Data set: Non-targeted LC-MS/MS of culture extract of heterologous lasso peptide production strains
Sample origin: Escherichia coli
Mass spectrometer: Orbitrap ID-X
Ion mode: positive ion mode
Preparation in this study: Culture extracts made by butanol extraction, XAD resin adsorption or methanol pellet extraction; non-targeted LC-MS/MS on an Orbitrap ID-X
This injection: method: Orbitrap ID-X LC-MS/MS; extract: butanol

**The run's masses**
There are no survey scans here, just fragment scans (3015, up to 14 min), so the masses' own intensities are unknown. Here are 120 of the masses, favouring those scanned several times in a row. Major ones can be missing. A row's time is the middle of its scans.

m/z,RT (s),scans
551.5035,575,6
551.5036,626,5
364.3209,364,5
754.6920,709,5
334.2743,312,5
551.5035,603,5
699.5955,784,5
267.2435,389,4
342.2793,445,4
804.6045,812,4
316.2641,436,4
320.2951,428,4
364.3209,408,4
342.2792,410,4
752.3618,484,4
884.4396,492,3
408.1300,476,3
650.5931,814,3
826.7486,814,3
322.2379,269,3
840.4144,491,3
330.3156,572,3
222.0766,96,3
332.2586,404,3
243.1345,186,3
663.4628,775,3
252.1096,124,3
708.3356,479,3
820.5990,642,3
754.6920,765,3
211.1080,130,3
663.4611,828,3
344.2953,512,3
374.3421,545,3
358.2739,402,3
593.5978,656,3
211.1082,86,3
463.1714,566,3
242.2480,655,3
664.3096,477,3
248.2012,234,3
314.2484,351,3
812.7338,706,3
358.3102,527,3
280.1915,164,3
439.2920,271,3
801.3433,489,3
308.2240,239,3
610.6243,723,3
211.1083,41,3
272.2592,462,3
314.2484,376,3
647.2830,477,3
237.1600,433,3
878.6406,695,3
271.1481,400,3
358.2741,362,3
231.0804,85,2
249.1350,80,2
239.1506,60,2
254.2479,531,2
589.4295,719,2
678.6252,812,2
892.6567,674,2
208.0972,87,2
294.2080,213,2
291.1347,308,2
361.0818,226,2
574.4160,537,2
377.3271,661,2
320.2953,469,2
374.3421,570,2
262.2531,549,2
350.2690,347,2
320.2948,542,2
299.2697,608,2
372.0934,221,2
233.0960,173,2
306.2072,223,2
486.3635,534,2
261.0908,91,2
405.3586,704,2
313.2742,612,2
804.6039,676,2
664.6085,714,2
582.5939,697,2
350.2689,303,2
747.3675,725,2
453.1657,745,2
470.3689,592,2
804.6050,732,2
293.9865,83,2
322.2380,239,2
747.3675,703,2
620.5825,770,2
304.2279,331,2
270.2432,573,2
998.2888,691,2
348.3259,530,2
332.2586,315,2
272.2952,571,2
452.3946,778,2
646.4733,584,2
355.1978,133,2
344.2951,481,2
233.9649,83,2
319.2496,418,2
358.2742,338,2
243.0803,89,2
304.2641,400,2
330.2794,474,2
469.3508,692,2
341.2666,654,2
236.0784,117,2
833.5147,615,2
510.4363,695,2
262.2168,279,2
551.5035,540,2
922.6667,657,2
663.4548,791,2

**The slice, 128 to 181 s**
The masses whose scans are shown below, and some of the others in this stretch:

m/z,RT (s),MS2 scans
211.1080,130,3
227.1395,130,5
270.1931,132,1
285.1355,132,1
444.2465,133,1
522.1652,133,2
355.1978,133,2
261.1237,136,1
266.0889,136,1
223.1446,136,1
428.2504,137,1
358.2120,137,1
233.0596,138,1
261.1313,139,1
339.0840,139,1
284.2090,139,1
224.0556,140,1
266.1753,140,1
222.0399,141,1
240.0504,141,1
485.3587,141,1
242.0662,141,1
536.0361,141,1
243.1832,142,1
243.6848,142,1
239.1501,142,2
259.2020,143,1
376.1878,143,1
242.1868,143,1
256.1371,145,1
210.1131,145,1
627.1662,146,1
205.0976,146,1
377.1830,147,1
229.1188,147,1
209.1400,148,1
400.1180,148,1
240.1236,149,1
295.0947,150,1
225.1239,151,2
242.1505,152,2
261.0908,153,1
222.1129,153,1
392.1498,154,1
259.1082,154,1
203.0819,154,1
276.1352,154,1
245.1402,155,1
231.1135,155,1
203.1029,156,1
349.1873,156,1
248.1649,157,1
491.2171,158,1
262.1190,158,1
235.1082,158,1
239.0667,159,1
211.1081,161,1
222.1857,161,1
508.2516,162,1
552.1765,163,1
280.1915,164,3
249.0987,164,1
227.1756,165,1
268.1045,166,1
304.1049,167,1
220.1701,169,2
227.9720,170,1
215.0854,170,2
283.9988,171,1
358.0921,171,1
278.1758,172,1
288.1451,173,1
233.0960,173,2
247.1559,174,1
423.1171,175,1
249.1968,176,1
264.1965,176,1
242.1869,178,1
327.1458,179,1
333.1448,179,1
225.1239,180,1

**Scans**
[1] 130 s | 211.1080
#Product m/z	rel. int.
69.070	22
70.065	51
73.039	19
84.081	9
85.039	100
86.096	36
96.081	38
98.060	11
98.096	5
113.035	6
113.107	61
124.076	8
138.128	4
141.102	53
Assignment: Ion formula C10H15N2O3+; adduct and structure open. (p = 0.99). Class: Carboxylic acids and derivatives.
Peak assignments: m/z 69.070 C5H9+ | m/z 70.065 C4H8N+ | m/z 73.039 C2H5N2O+ | m/z 84.081 C5H10N+ | m/z 85.039 C3H5N2O+ | m/z 86.096 C5H12N+ | m/z 96.081 C6H10N+ | m/z 98.060 C5H8NO+ | m/z 98.096 C6H12N+ | m/z 113.035 C4H5N2O2+ | m/z 113.107 C6H13N2+ | m/z 124.076 C7H10NO+ | m/z 141.102 C7H13N2O+

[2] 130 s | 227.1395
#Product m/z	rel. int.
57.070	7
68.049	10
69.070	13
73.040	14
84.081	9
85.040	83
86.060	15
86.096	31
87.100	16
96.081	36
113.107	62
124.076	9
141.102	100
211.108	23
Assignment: C11H19N2O3+; most likely C11H18N2O3 as [M+H]+. No structure assigned. (p = 0.98). Class: Carboxylic acids and derivatives.
Peak assignments: m/z 57.070 C4H9+ | m/z 68.049 C4H6N+ | m/z 69.070 C5H9+ | m/z 73.040 C2H5N2O+ | m/z 84.081 C5H10N+ | m/z 85.040 C3H5N2O+ | m/z 86.060 C4H8NO+ | m/z 86.096 C5H12N+ | m/z 96.081 C6H10N+ | m/z 113.107 C6H13N2+ | m/z 124.076 C7H10NO+ | m/z 141.102 C7H13N2O+ | m/z 211.108 C10H15N2O3+

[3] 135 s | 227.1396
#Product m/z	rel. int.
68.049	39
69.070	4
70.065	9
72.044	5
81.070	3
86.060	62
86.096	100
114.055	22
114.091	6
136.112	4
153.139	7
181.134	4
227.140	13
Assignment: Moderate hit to cyclo(L-Leu-L-4-Hyp), CC(C)CC1NC(=O)C2CC(O)CN2C1=O; C11H18N2O3 as [M+H]+. The formula is firmer than the structure. Compound class: Organic acids and derivatives / Carboxylic acids and derivatives.
Peak assignments: m/z 68.049 C4H6N+ | m/z 69.070 C5H9+ | m/z 70.065 C4H8N+ | m/z 72.044 C3H6NO+ | m/z 81.070 C6H9+ | m/z 86.060 C4H8NO+ | m/z 86.096 C5H12N+ | m/z 114.055 C5H8NO2+ | m/z 114.091 C6H12NO+ | m/z 136.112 C9H14N+ | m/z 153.139 C9H17N2+ | m/z 181.134 C10H17N2O+ | m/z 227.140 C11H19N2O3+ (precursor)

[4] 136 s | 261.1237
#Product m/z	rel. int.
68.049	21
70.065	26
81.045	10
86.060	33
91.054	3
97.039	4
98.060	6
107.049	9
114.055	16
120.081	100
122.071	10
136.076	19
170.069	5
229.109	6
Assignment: C14H17N2O3+; most likely C14H16N2O3 as [M+H]+. No structure assigned. (p = 0.93). Class: Carboxylic acids and derivatives.
Peak assignments: m/z 68.049 C4H6N+ | m/z 70.065 C4H8N+ | m/z 81.045 C4H5N2+ | m/z 86.060 C4H8NO+ | m/z 98.060 C5H8NO+ | m/z 107.049 C7H7O+ | m/z 114.055 C5H8NO2+ | m/z 120.081 C8H10N+ | m/z 136.076 C8H10NO+

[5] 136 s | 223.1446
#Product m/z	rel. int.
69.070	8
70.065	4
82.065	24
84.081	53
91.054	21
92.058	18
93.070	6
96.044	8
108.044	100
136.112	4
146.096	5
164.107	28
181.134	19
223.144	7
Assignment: Ion formula C12H19N2O2+; adduct and structure open. (p = 0.94).
Peak assignments: m/z 69.070 C5H9+ | m/z 70.065 C4H8N+ | m/z 82.065 C5H8N+ | m/z 84.081 C5H10N+ | m/z 91.054 C7H7+ | m/z 93.070 C7H9+ | m/z 96.044 C5H6NO+ | m/z 108.044 C6H6NO+ | m/z 146.096 C10H12N+ | m/z 164.107 C10H14NO+ | m/z 181.134 C10H17N2O+ | m/z 223.144 C12H19N2O2+ (precursor)

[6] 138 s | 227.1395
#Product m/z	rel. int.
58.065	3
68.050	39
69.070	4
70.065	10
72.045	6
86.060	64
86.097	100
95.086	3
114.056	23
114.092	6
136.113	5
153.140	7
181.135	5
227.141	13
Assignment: Level 3: C11H18N2O3 | [M+H]+ | cyclo(L-Leu-L-4-Hyp) or isomer | C1C(O)CC2C(=O)NC(CC(C)C)C(=O)N12. (Organic acids and derivatives > Carboxylic acids and derivatives).
Peak assignments: m/z 58.065 C3H8N+ | m/z 68.050 C4H6N+ | m/z 69.070 C5H9+ | m/z 70.065 C4H8N+ | m/z 72.045 C3H6NO+ | m/z 86.060 C4H8NO+ | m/z 86.097 C5H12N+ | m/z 114.056 C5H8NO2+ | m/z 114.092 C6H12NO+ | m/z 227.141 C11H19N2O3+ (precursor)

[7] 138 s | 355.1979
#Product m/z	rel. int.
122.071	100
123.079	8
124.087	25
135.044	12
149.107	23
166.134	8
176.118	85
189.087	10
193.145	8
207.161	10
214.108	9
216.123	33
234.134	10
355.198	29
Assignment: Best ion formula, uncertain: C16H27N4O5+. Another ion of the same compound would help confirm this. (p = 0.56).
Peak assignments: m/z 122.071 C6H8N3+ | m/z 124.087 C6H10N3+ | m/z 135.044 C8H7O2+ | m/z 149.107 C9H13N2+ | m/z 166.134 C9H16N3+ | m/z 176.118 C10H14N3+ | m/z 189.087 C7H13N2O4+ | m/z 193.145 C10H17N4+ | m/z 207.161 C11H19N4+ | m/z 214.108 C10H16NO4+ | m/z 216.123 C10H18NO4+ | m/z 355.198 C16H27N4O5+ (precursor)

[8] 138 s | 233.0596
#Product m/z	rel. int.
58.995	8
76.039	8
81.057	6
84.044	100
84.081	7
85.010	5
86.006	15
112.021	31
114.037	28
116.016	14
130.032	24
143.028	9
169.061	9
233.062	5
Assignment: Ion formula C8H13N2O4S+; adduct and structure open. (p = 0.93). Class: Carboxylic acids and derivatives.
Peak assignments: m/z 58.995 C2H3S+ | m/z 76.039 C2H6NO2+ | m/z 84.044 C4H6NO+ | m/z 84.081 C5H10N+ | m/z 85.010 C4H5S+ | m/z 86.006 C3H4NS+ | m/z 112.021 C5H6NS+ | m/z 114.037 C5H8NS+ | m/z 116.016 C4H6NOS+ | m/z 130.032 C5H8NOS+ | m/z 143.028 C5H7N2OS+ | m/z 169.061 C7H9N2O3+

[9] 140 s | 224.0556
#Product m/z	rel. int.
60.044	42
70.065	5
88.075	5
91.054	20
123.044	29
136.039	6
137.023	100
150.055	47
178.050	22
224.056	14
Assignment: C10H10NO5+; most likely C10H9NO5 as [M+H]+. No structure assigned. (p = 0.75).
Ranked candidates: N-(2,3-Dihydroxybenzoyl)-serine, O=C(NC(CO)C(=O)O)c1cccc(O)c1O as [M+H-H2O]+ (0.17) | O=C(O)C1COC(c2cccc(O)c2O)=N1 as [M+H]+ (in silico) (0.06) | not listed (0.77)
Peak assignments: m/z 60.044 C2H6NO+ | m/z 91.054 C7H7+ | m/z 123.044 C7H7O2+ | m/z 136.039 C7H6NO2+ | m/z 137.023 C7H5O3+ | m/z 150.055 C8H8NO2+ | m/z 178.050 C9H8NO3+ | m/z 224.056 C10H10NO5+ (precursor)

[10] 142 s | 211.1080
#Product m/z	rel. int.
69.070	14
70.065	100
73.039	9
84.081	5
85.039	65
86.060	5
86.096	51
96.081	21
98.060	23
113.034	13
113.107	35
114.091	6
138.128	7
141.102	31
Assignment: C10H15N2O3+; most likely C10H14N2O3 as [M+H]+. No structure assigned. (p = 0.97). Class: Carboxylic acids and derivatives.
Ranked candidates for C10H14N2O3 [M+H]+: CC(=O)N1C(=O)C2CCCN2C(=O)C1C (0.06) | Cyclic-Pro-hyp, O=C1C2CC(O)CN2C(=O)C2CCCN12 (0.04) | not listed (0.90)
Peak assignments: m/z 69.070 C5H9+ | m/z 70.065 C4H8N+ | m/z 73.039 C2H5N2O+ | m/z 84.081 C5H10N+ | m/z 85.039 C3H5N2O+ | m/z 86.060 C4H8NO+ | m/z 86.096 C5H12N+ | m/z 96.081 C6H10N+ | m/z 98.060 C5H8NO+ | m/z 113.034 C4H5N2O2+ | m/z 113.107 C6H13N2+ | m/z 114.091 C6H12NO+ | m/z 141.102 C7H13N2O+

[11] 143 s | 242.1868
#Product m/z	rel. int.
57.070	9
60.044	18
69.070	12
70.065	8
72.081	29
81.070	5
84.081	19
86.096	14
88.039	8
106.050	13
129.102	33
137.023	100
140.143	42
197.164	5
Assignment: Ion formula C12H24N3O2+; adduct and structure open. (p = 0.93). Class: Carboxylic acids and derivatives.
Peak assignments: m/z 57.070 C4H9+ | m/z 60.044 C2H6NO+ | m/z 69.070 C5H9+ | m/z 70.065 C4H8N+ | m/z 72.081 C4H10N+ | m/z 81.070 C6H9+ | m/z 84.081 C5H10N+ | m/z 86.096 C5H12N+ | m/z 88.039 C3H6NO2+ | m/z 129.102 C6H13N2O+ | m/z 140.143 C9H18N+ | m/z 197.164 C11H21N2O+

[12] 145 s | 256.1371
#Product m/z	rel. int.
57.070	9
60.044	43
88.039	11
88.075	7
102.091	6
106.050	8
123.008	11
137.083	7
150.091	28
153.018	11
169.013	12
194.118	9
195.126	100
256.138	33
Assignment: Formula candidates: C13H22NO2S+ 0.57. The first would be C13H21NO2S as [M+H]+. Assuming C13H22NO2S+: peaks explained: 194.118 C11H16NO2+, 150.091 C9H12NO+, 102.091 C5H12NO+, 88.075 C4H10NO+, 88.039 C3H6NO2+, 60.044 C2H6NO+, 57.070 C4H9+.

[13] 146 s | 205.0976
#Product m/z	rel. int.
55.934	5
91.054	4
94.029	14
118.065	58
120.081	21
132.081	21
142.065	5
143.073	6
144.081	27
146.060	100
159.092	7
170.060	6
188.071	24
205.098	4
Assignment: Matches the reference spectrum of Tryptophan. Formula C11H12N2O2, ion [M+H]+, structure NC(Cc1c[nH]c2ccccc12)C(=O)O. Compound class: Indoles and derivatives.
Peak assignments: m/z 91.054 C7H7+ | m/z 118.065 C8H8N+ (piece *c1c[nH]c2ccccc12) | m/z 132.081 C9H10N+ (piece *Cc1c[nH]c2ccccc12) | m/z 142.065 C10H8N+ | m/z 144.081 C10H10N+ | m/z 146.060 C9H8NO+ | m/z 159.092 C10H11N2+ tryptophan immonium | m/z 170.060 C11H8NO+ | m/z 188.071 C11H10NO2+ | m/z 205.098 C11H13N2O2+ (precursor)

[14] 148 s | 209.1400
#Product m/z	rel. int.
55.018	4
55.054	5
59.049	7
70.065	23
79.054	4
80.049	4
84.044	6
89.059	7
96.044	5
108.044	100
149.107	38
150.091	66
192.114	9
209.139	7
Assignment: Ion formula C10H17N4O+; adduct and structure open. (p = 0.94).
Peak assignments: m/z 55.054 C4H7+ | m/z 59.049 C3H7O+ | m/z 70.065 C4H8N+ | m/z 79.054 C6H7+ | m/z 80.049 C5H6N+ | m/z 84.044 C4H6NO+ | m/z 96.044 C5H6NO+ | m/z 108.044 C6H6NO+ | m/z 149.107 C9H13N2+ | m/z 150.091 C9H12NO+ | m/z 192.114 C10H14N3O+ | m/z 209.139 C10H17N4O+ (precursor)

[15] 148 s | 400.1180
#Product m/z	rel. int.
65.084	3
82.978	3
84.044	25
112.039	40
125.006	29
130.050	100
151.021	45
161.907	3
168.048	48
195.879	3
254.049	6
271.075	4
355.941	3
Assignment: C16H22N3O7S+; most likely C16H21N3O7S as [M+H]+. No structure assigned. (p = 0.97). Class: Carboxylic acids and derivatives.
Ranked candidates for C16H21N3O7S [M+H]+: NC(CCC(=O)NC(CSc1ccc(O)cc1)C(=O)NCC(=O)O)C(=O)O (in silico) (0.12) | NC(CCC(=O)NC(CSc1ccccc1O)C(=O)NCC(=O)O)C(=O)O (in silico) (0.07) | NC(CCC(=O)NC(CSc1cccc(O)c1)C(=O)NCC(=O)O)C(=O)O (in silico) (0.03) | not listed (0.78)
Peak assignments: m/z 84.044 C4H6NO+ | m/z 112.039 C5H6NO2+ | m/z 125.006 C6H5OS+ | m/z 130.050 C5H8NO3+ | m/z 151.021 C8H7OS+ | m/z 168.048 C8H10NOS+

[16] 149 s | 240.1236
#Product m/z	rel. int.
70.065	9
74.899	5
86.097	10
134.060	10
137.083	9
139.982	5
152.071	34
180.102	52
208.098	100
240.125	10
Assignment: [M+H]+ of C12H17NO4; best candidate, uncertain: Phlebopine C, CCOC(=O)C(C)n1c(C=O)ccc1COC. (p = 0.61).
Ranked candidates for C12H17NO4 [M+H]+: Phlebopine C, CCOC(=O)C(C)n1c(C=O)ccc1COC (0.61) | not listed (0.39)
Peak assignments: m/z 70.065 C4H8N+ | m/z 86.097 C5H12N+ | m/z 134.060 C8H8NO+ | m/z 152.071 C8H10NO2+ | m/z 180.102 C10H14NO2+ | m/z 208.098 C11H14NO3+ | m/z 240.125 C12H18NO4+ (precursor)

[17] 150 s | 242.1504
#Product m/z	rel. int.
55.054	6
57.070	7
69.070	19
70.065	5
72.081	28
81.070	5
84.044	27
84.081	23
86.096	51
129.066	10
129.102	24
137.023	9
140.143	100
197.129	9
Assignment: Best ion formula, uncertain: C11H20N3O3+. (p = 0.64).
Peak assignments: m/z 55.054 C4H7+ | m/z 57.070 C4H9+ | m/z 69.070 C5H9+ | m/z 70.065 C4H8N+ | m/z 72.081 C4H10N+ | m/z 81.070 C6H9+ | m/z 84.044 C4H6NO+ | m/z 84.081 C5H10N+ | m/z 86.096 C5H12N+ | m/z 129.066 C5H9N2O2+ | m/z 129.102 C6H13N2O+ | m/z 140.143 C9H18N+ | m/z 197.129 C10H17N2O2+

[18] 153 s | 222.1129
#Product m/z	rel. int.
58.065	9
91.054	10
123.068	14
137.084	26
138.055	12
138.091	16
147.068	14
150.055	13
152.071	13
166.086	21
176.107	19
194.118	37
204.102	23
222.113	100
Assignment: C12H16NO3+; most likely C12H15NO3 as [M+H]+. No structure assigned. (p = 0.84).
Peak assignments: m/z 58.065 C3H8N+ | m/z 91.054 C7H7+ | m/z 123.068 C7H9NO+• | m/z 137.084 C8H11NO+• | m/z 138.055 C7H8NO2+ | m/z 138.091 C8H12NO+ | m/z 147.068 C9H9NO+• | m/z 150.055 C8H8NO2+ | m/z 152.071 C8H10NO2+ | m/z 166.086 C9H12NO2+ | m/z 176.107 C11H14NO+ | m/z 194.118 C11H16NO2+ | m/z 204.102 C12H14NO2+ | m/z 222.113 C12H16NO3+ (precursor)

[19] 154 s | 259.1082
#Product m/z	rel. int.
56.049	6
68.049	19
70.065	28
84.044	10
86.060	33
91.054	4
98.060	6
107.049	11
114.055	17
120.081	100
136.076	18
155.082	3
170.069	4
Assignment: Ion formula C14H15N2O3+; adduct and structure open. (p = 1.00).
Peak assignments: m/z 56.049 C3H6N+ | m/z 68.049 C4H6N+ | m/z 70.065 C4H8N+ | m/z 84.044 C4H6NO+ | m/z 86.060 C4H8NO+ | m/z 98.060 C5H8NO+ | m/z 107.049 C7H7O+ | m/z 114.055 C5H8NO2+ | m/z 120.081 C8H10N+ | m/z 136.076 C8H10NO+

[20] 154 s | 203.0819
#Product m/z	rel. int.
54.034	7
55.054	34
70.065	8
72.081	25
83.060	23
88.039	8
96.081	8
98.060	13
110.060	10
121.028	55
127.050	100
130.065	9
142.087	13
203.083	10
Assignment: [M+H]+ of C11H10N2O2; best candidate, uncertain: (4-hydroxyphenyl)-(1-methylimidazol-2-yl)methanone, Cn1ccnc1C(=O)c1ccc(O)cc1. (p = 0.64). Class: Organooxygen compounds.
Ranked candidates for C11H10N2O2 [M+H]+: (4-hydroxyphenyl)-(1-methylimidazol-2-yl)methanone, Cn1ccnc1C(=O)c1ccc(O)cc1 (0.64) | not listed (0.36)
Peak assignments: m/z 54.034 C3H4N+ | m/z 55.054 C4H7+ | m/z 83.060 C4H7N2+ | m/z 88.039 C3H6NO2+ | m/z 98.060 C5H8NO+ | m/z 110.060 C6H8NO+ | m/z 121.028 C7H5O2+ | m/z 127.050 C5H7N2O2+ | m/z 130.065 C9H8N+ | m/z 203.083 C11H11N2O2+ (precursor)

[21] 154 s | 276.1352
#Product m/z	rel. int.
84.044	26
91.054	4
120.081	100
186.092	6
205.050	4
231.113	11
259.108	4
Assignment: Tentatively Cyclo(S-Phe-S-Gln), NC(=O)CCC1NC(=O)C(Cc2ccccc2)NC1=O or a related isomer (C14H17N3O3, [M+H]+). (p = 0.64). Class: Carboxylic acids and derivatives.
Peak assignments: m/z 84.044 C4H6NO+ | m/z 120.081 C8H10N+ | m/z 186.092 C12H12NO+ | m/z 231.113 C13H15N2O2+

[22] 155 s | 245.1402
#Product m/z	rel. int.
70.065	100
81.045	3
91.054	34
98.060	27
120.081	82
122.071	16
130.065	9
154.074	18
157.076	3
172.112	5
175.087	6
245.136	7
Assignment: C13H17N4O+ fits the precursor's mass; [M+H]+ of C13H16N4O. Structure not assigned.
Peak assignments: m/z 70.065 C4H8N+ | m/z 91.054 C7H7+ | m/z 98.060 C5H8NO+ | m/z 120.081 C8H10N+ | m/z 122.071 C6H8N3+ | m/z 130.065 C9H8N+ | m/z 172.112 C12H14N+ | m/z 175.087 C10H11N2O+ | m/z 245.136 C13H17N4O+ (precursor)

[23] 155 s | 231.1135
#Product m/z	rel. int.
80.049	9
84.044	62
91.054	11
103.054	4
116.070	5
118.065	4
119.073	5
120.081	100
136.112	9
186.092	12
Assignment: Ion formula C13H15N2O2+; adduct and structure open. (p = 0.99). Class: Carboxylic acids and derivatives.
Peak assignments: m/z 80.049 C5H6N+ | m/z 84.044 C4H6NO+ | m/z 91.054 C7H7+ | m/z 116.070 C5H10NO2+ | m/z 118.065 C8H8N+ | m/z 120.081 C8H10N+ | m/z 186.092 C12H12NO+

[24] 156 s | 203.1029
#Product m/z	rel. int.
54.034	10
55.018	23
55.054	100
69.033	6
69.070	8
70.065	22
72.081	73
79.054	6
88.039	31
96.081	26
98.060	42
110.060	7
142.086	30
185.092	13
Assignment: C8H15N2O4+; most likely C8H14N2O4 as [M+H]+. No structure assigned. (p = 0.70).
Peak assignments: m/z 54.034 C3H4N+ | m/z 55.018 C3H3O+ | m/z 55.054 C4H7+ | m/z 69.033 C4H5O+ | m/z 69.070 C5H9+ | m/z 70.065 C4H8N+ | m/z 72.081 C4H10N+ | m/z 79.054 C6H7+ | m/z 88.039 C3H6NO2+ | m/z 96.081 C6H10N+ | m/z 98.060 C5H8NO+ | m/z 110.060 C6H8NO+ | m/z 142.086 C7H12NO2+ | m/z 185.092 C8H13N2O3+

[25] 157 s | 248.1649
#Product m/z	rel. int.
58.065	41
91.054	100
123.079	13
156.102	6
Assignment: Ion formula C15H22NO2+; adduct and structure open. (p = 0.99). Class: Benzene and substituted derivatives.
Peak assignments: m/z 58.065 C3H8N+ | m/z 91.054 C7H7+ | m/z 156.102 C8H14NO2+

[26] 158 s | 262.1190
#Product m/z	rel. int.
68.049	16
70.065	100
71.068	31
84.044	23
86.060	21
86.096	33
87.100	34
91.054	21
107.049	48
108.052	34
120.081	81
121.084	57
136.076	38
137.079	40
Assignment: C13H16N3O3+; most likely C13H15N3O3 as [M+H]+. No structure assigned. (p = 0.84). Class: Carboxylic acids and derivatives.
Peak assignments: m/z 68.049 C4H6N+ | m/z 70.065 C4H8N+ | m/z 84.044 C4H6NO+ | m/z 86.060 C4H8NO+ | m/z 86.096 C5H12N+ | m/z 91.054 C7H7+ | m/z 107.049 C7H7O+ | m/z 120.081 C8H10N+ | m/z 136.076 C8H10NO+

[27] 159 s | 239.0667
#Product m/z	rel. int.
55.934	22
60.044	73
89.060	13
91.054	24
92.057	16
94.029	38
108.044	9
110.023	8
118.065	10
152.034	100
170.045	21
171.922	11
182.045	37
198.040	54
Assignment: Best ion formula, uncertain: C10H11N2O5+. (p = 0.68).
Peak assignments: m/z 60.044 C2H6NO+ | m/z 91.054 C7H7+ | m/z 94.029 C5H4NO+ | m/z 108.044 C6H6NO+ | m/z 110.023 C5H4NO2+ | m/z 118.065 C8H8N+ | m/z 152.034 C7H6NO3+ | m/z 170.045 C7H8NO4+ | m/z 182.045 C8H8NO4+ | m/z 198.040 C8H8NO5+

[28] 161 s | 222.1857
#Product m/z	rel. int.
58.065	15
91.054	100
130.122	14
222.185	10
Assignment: C14H24NO+; most likely C14H24NO as [M]+. No structure assigned. (p = 0.88). Class: Benzene and substituted derivatives.
Ranked candidates for C14H24NO [M]+: C[N+](C)(CCCCCO)Cc1ccccc1 (in silico) (0.15) | not listed (0.85)
Peak assignments: m/z 58.065 C3H8N+ | m/z 91.054 C7H7+ | m/z 130.122 C7H16NO+ | m/z 222.185 C14H24NO+ (precursor)

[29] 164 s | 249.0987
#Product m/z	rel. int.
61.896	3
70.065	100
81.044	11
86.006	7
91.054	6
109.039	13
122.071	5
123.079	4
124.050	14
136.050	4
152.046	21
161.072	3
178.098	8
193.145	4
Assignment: Ion formula C11H13N4O3+; adduct and structure open. (p = 0.98). Class: Carboxylic acids and derivatives.
Peak assignments: m/z 70.065 C4H8N+ | m/z 81.044 C4H5N2+ | m/z 91.054 C7H7+ | m/z 109.039 C5H5N2O+ | m/z 122.071 C6H8N3+ | m/z 124.050 C5H6N3O+ | m/z 136.050 C6H6N3O+ | m/z 152.046 C6H6N3O2+ | m/z 178.098 C9H12N3O+

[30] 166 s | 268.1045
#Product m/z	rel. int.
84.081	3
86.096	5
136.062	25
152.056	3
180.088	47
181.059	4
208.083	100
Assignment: C10H14N5O4+; most likely C10H13N5O4 as [M+H]+. No structure assigned. (p = 0.91).
Ranked candidates for C10H13N5O4 [M+H]+: methyl (2R,3R)-4-(6-aminopurin-9-yl)-2,3-dihydroxybutanoate, COC(=O)C(O)C(O)Cn1cnc2c(N)ncnc21 (0.07) | Adenosine, Nc1ncnc2c1ncn2C1OC(CO)C(O)C1O (0.05) | CN1CC(C(=O)C(O)CO)=Nc2c1[nH]c(N)nc2=O (in silico) (0.03) | not listed (0.85)
Peak assignments: m/z 136.062 C5H6N5+ | m/z 180.088 C7H10N5O+ | m/z 208.083 C8H10N5O2+

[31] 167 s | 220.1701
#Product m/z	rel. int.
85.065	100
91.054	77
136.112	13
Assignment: Ion formula C14H22NO+; adduct and structure open. (p = 0.99). Class: Benzene and substituted derivatives.
Ranked candidates: CC(=O)CCC[N+](C)(C)Cc1ccccc1 as [M]+ (in silico) (0.14) | 5-[benzyl(ethyl)amino]pentan-2-one, CCN(CCCC(C)=O)Cc1ccccc1 as [M+H]+ (0.12) | not listed (0.74)
Peak assignments: m/z 85.065 C5H9O+ | m/z 91.054 C7H7+ | m/z 136.112 C9H14N+

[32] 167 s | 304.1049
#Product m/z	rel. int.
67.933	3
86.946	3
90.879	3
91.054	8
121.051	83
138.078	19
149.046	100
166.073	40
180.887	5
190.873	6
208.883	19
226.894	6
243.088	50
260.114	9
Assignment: Formula candidates: C13H14N5O4+ 0.62. The first would be C13H13N5O4 as [M+H]+. Assuming C13H14N5O4+: assigned ions: 260.114 C12H14N5O2+, 243.088 C12H11N4O2+, 166.073 C6H8N5O+, 149.046 C6H5N4O+, 138.078 C5H8N5+, 121.051 C5H5N4+, 91.054 C7H7+.

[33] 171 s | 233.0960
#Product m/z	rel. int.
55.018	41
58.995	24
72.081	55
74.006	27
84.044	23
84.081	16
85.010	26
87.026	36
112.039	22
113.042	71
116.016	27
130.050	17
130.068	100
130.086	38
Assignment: C9H17N2O3S+; most likely C9H16N2O3S as [M+H]+. No structure assigned. (p = 0.92). Class: Carboxylic acids and derivatives.
Ranked candidates for C9H16N2O3S [M+H]+: CCCC1NC(C(=O)NCC(=O)O)CS1 (in silico) (0.12) | CC(C)C1NC(C(=O)NCC(=O)O)CS1 (in silico) (0.05) | not listed (0.83)
Peak assignments: m/z 55.018 C3H3O+ | m/z 58.995 C2H3S+ | m/z 72.081 C4H10N+ | m/z 74.006 C2H4NS+ | m/z 84.044 C4H6NO+ | m/z 84.081 C5H10N+ | m/z 85.010 C4H5S+ | m/z 87.026 C4H7S+ | m/z 112.039 C5H6NO2+ | m/z 113.042 C6H9S+ | m/z 116.016 C4H6NOS+ | m/z 130.050 C5H8NO3+ | m/z 130.068 C6H12NS+ | m/z 130.086 C6H12NO2+

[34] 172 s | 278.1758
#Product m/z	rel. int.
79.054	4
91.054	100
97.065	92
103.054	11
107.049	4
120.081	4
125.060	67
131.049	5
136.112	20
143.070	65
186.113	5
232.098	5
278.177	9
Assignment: Ion formula C16H24NO3+; adduct and structure open. (p = 0.99). Class: Benzene and substituted derivatives.
Ranked candidates for C16H24NO3 [M]+: C[N+](C)(CCCC(=O)CCC(=O)O)Cc1ccccc1 (in silico) (0.14) | not listed (0.86)
Peak assignments: m/z 79.054 C6H7+ | m/z 91.054 C7H7+ | m/z 97.065 C6H9O+ | m/z 103.054 C8H7+ | m/z 120.081 C8H10N+ | m/z 125.060 C7H9O2+ | m/z 131.049 C9H7O+ | m/z 136.112 C9H14N+ | m/z 143.070 C7H11O3+ | m/z 186.113 C9H16NO3+ | m/z 278.177 C16H24NO3+ (precursor)

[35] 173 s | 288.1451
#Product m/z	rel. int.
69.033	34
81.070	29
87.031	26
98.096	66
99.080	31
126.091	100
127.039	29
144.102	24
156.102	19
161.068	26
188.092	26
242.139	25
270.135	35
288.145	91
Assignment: Best ion formula, uncertain: C13H22NO6+. (p = 0.85).
Peak assignments: m/z 69.033 C4H5O+ | m/z 81.070 C6H9+ | m/z 98.096 C6H12N+ | m/z 99.080 C6H11O+ | m/z 126.091 C7H12NO+ | m/z 127.039 C6H7O3+ | m/z 144.102 C7H14NO2+ | m/z 156.102 C8H14NO2+ | m/z 188.092 C8H14NO4+ | m/z 242.139 C12H20NO4+ | m/z 288.145 C13H22NO6+ (precursor)

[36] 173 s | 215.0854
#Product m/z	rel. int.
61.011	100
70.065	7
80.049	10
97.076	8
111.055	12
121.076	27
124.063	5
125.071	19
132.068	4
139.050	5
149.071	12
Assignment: C9H15N2O2S+; most likely C9H14N2O2S as [M+H]+. No structure assigned. (p = 0.99).
Peak assignments: m/z 61.011 C2H5S+ | m/z 70.065 C4H8N+ | m/z 80.049 C5H6N+ | m/z 97.076 C5H9N2+ | m/z 111.055 C5H7N2O+ | m/z 121.076 C7H9N2+ | m/z 125.071 C6H9N2O+ | m/z 139.050 C6H7N2O2+ | m/z 149.071 C8H9N2O+

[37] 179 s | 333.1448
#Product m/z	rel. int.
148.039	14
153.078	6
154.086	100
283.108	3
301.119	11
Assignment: C17H21N2O5+; most likely C17H20N2O5 as [M+H]+. No structure assigned. (p = 0.86).
Peak assignments: m/z 148.039 C8H6NO2+ | m/z 154.086 C8H12NO2+ | m/z 301.119 C16H17N2O4+

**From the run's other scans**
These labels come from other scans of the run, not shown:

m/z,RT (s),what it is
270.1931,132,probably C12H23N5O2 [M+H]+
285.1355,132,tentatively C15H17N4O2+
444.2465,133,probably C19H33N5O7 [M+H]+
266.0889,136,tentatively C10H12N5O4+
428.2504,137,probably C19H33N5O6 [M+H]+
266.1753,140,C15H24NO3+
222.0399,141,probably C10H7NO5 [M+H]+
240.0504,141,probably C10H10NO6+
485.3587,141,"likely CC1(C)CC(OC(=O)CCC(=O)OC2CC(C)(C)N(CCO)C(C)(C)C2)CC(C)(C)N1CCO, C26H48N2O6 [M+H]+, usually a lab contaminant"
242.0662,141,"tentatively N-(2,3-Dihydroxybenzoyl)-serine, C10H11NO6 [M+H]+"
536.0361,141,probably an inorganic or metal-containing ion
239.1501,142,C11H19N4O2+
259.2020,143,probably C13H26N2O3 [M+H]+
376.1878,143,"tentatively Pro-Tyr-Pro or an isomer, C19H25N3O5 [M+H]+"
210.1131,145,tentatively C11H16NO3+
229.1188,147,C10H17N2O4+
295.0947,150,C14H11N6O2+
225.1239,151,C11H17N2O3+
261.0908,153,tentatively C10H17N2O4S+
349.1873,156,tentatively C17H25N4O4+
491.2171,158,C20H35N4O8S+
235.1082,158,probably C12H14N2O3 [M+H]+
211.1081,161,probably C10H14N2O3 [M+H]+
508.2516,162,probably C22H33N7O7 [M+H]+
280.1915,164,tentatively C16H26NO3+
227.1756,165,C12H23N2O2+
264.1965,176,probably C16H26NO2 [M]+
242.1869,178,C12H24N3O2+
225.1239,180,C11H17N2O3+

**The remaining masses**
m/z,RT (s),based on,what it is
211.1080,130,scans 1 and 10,probably C10H14N2O3 [M+H]+
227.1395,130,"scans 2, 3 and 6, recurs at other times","tentatively cyclo(L-Leu-L-4-Hyp) or an isomer, C11H18N2O3 [M+H]+ (perhaps background, or a peak's tail)"
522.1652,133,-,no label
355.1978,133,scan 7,tentatively C16H27N4O5+
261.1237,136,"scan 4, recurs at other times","probably C14H16N2O3 [M+H]+ (perhaps background, or a peak's tail)"
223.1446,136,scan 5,C12H19N2O2+
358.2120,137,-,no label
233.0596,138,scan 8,C8H13N2O4S+
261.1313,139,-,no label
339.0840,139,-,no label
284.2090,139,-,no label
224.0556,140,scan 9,probably C10H9NO5 [M+H]+
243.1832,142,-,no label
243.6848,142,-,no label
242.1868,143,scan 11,C12H24N3O2+
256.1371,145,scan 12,no label
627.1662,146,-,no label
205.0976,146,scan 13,"putatively Tryptophan, C11H12N2O2 [M+H]+"
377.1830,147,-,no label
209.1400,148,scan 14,C10H17N4O+
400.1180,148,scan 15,probably C16H21N3O7S [M+H]+
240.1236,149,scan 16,"tentatively Phlebopine C, C12H17NO4 [M+H]+"
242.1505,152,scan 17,tentatively C11H20N3O3+
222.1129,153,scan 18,probably C12H15NO3 [M+H]+
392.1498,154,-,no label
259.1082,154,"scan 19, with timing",probably [M+H-NH3]+ of the molecule that gives 276.1352 (tentatively Cyclo(S-Phe-S-Gln) or an isomer)
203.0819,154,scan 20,"tentatively (4-hydroxyphenyl)-(1-methylimidazol-2-yl)methanone, C11H10N2O2 [M+H]+"
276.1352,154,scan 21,"tentatively Cyclo(S-Phe-S-Gln) or an isomer, C14H17N3O3 [M+H]+"
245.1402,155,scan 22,probably C13H16N4O [M+H]+
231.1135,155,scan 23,C13H15N2O2+
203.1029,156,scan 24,probably C8H14N2O4 [M+H]+
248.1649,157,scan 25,C15H22NO2+
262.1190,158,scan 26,probably C13H15N3O3 [M+H]+
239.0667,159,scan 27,tentatively C10H11N2O5+
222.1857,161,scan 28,probably C14H24NO [M]+
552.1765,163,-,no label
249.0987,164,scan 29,C11H13N4O3+
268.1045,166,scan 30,probably C10H13N5O4 [M+H]+
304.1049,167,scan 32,no label
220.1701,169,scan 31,C14H22NO+
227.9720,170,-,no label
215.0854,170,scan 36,probably C9H14N2O2S [M+H]+
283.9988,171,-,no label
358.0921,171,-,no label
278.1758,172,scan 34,C16H24NO3+
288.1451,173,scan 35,tentatively C13H22NO6+
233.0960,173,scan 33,probably C9H16N2O3S [M+H]+
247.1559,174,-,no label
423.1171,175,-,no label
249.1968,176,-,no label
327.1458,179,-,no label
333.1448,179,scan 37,probably C17H20N2O5 [M+H]+

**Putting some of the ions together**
- At 154 s, 2 masses probably come from one molecule, tentatively Cyclo(S-Phe-S-Gln) or an isomer (C14H17N3O3): 276.1352 [M+H]+ and 259.1082 [M+H-NH3]+.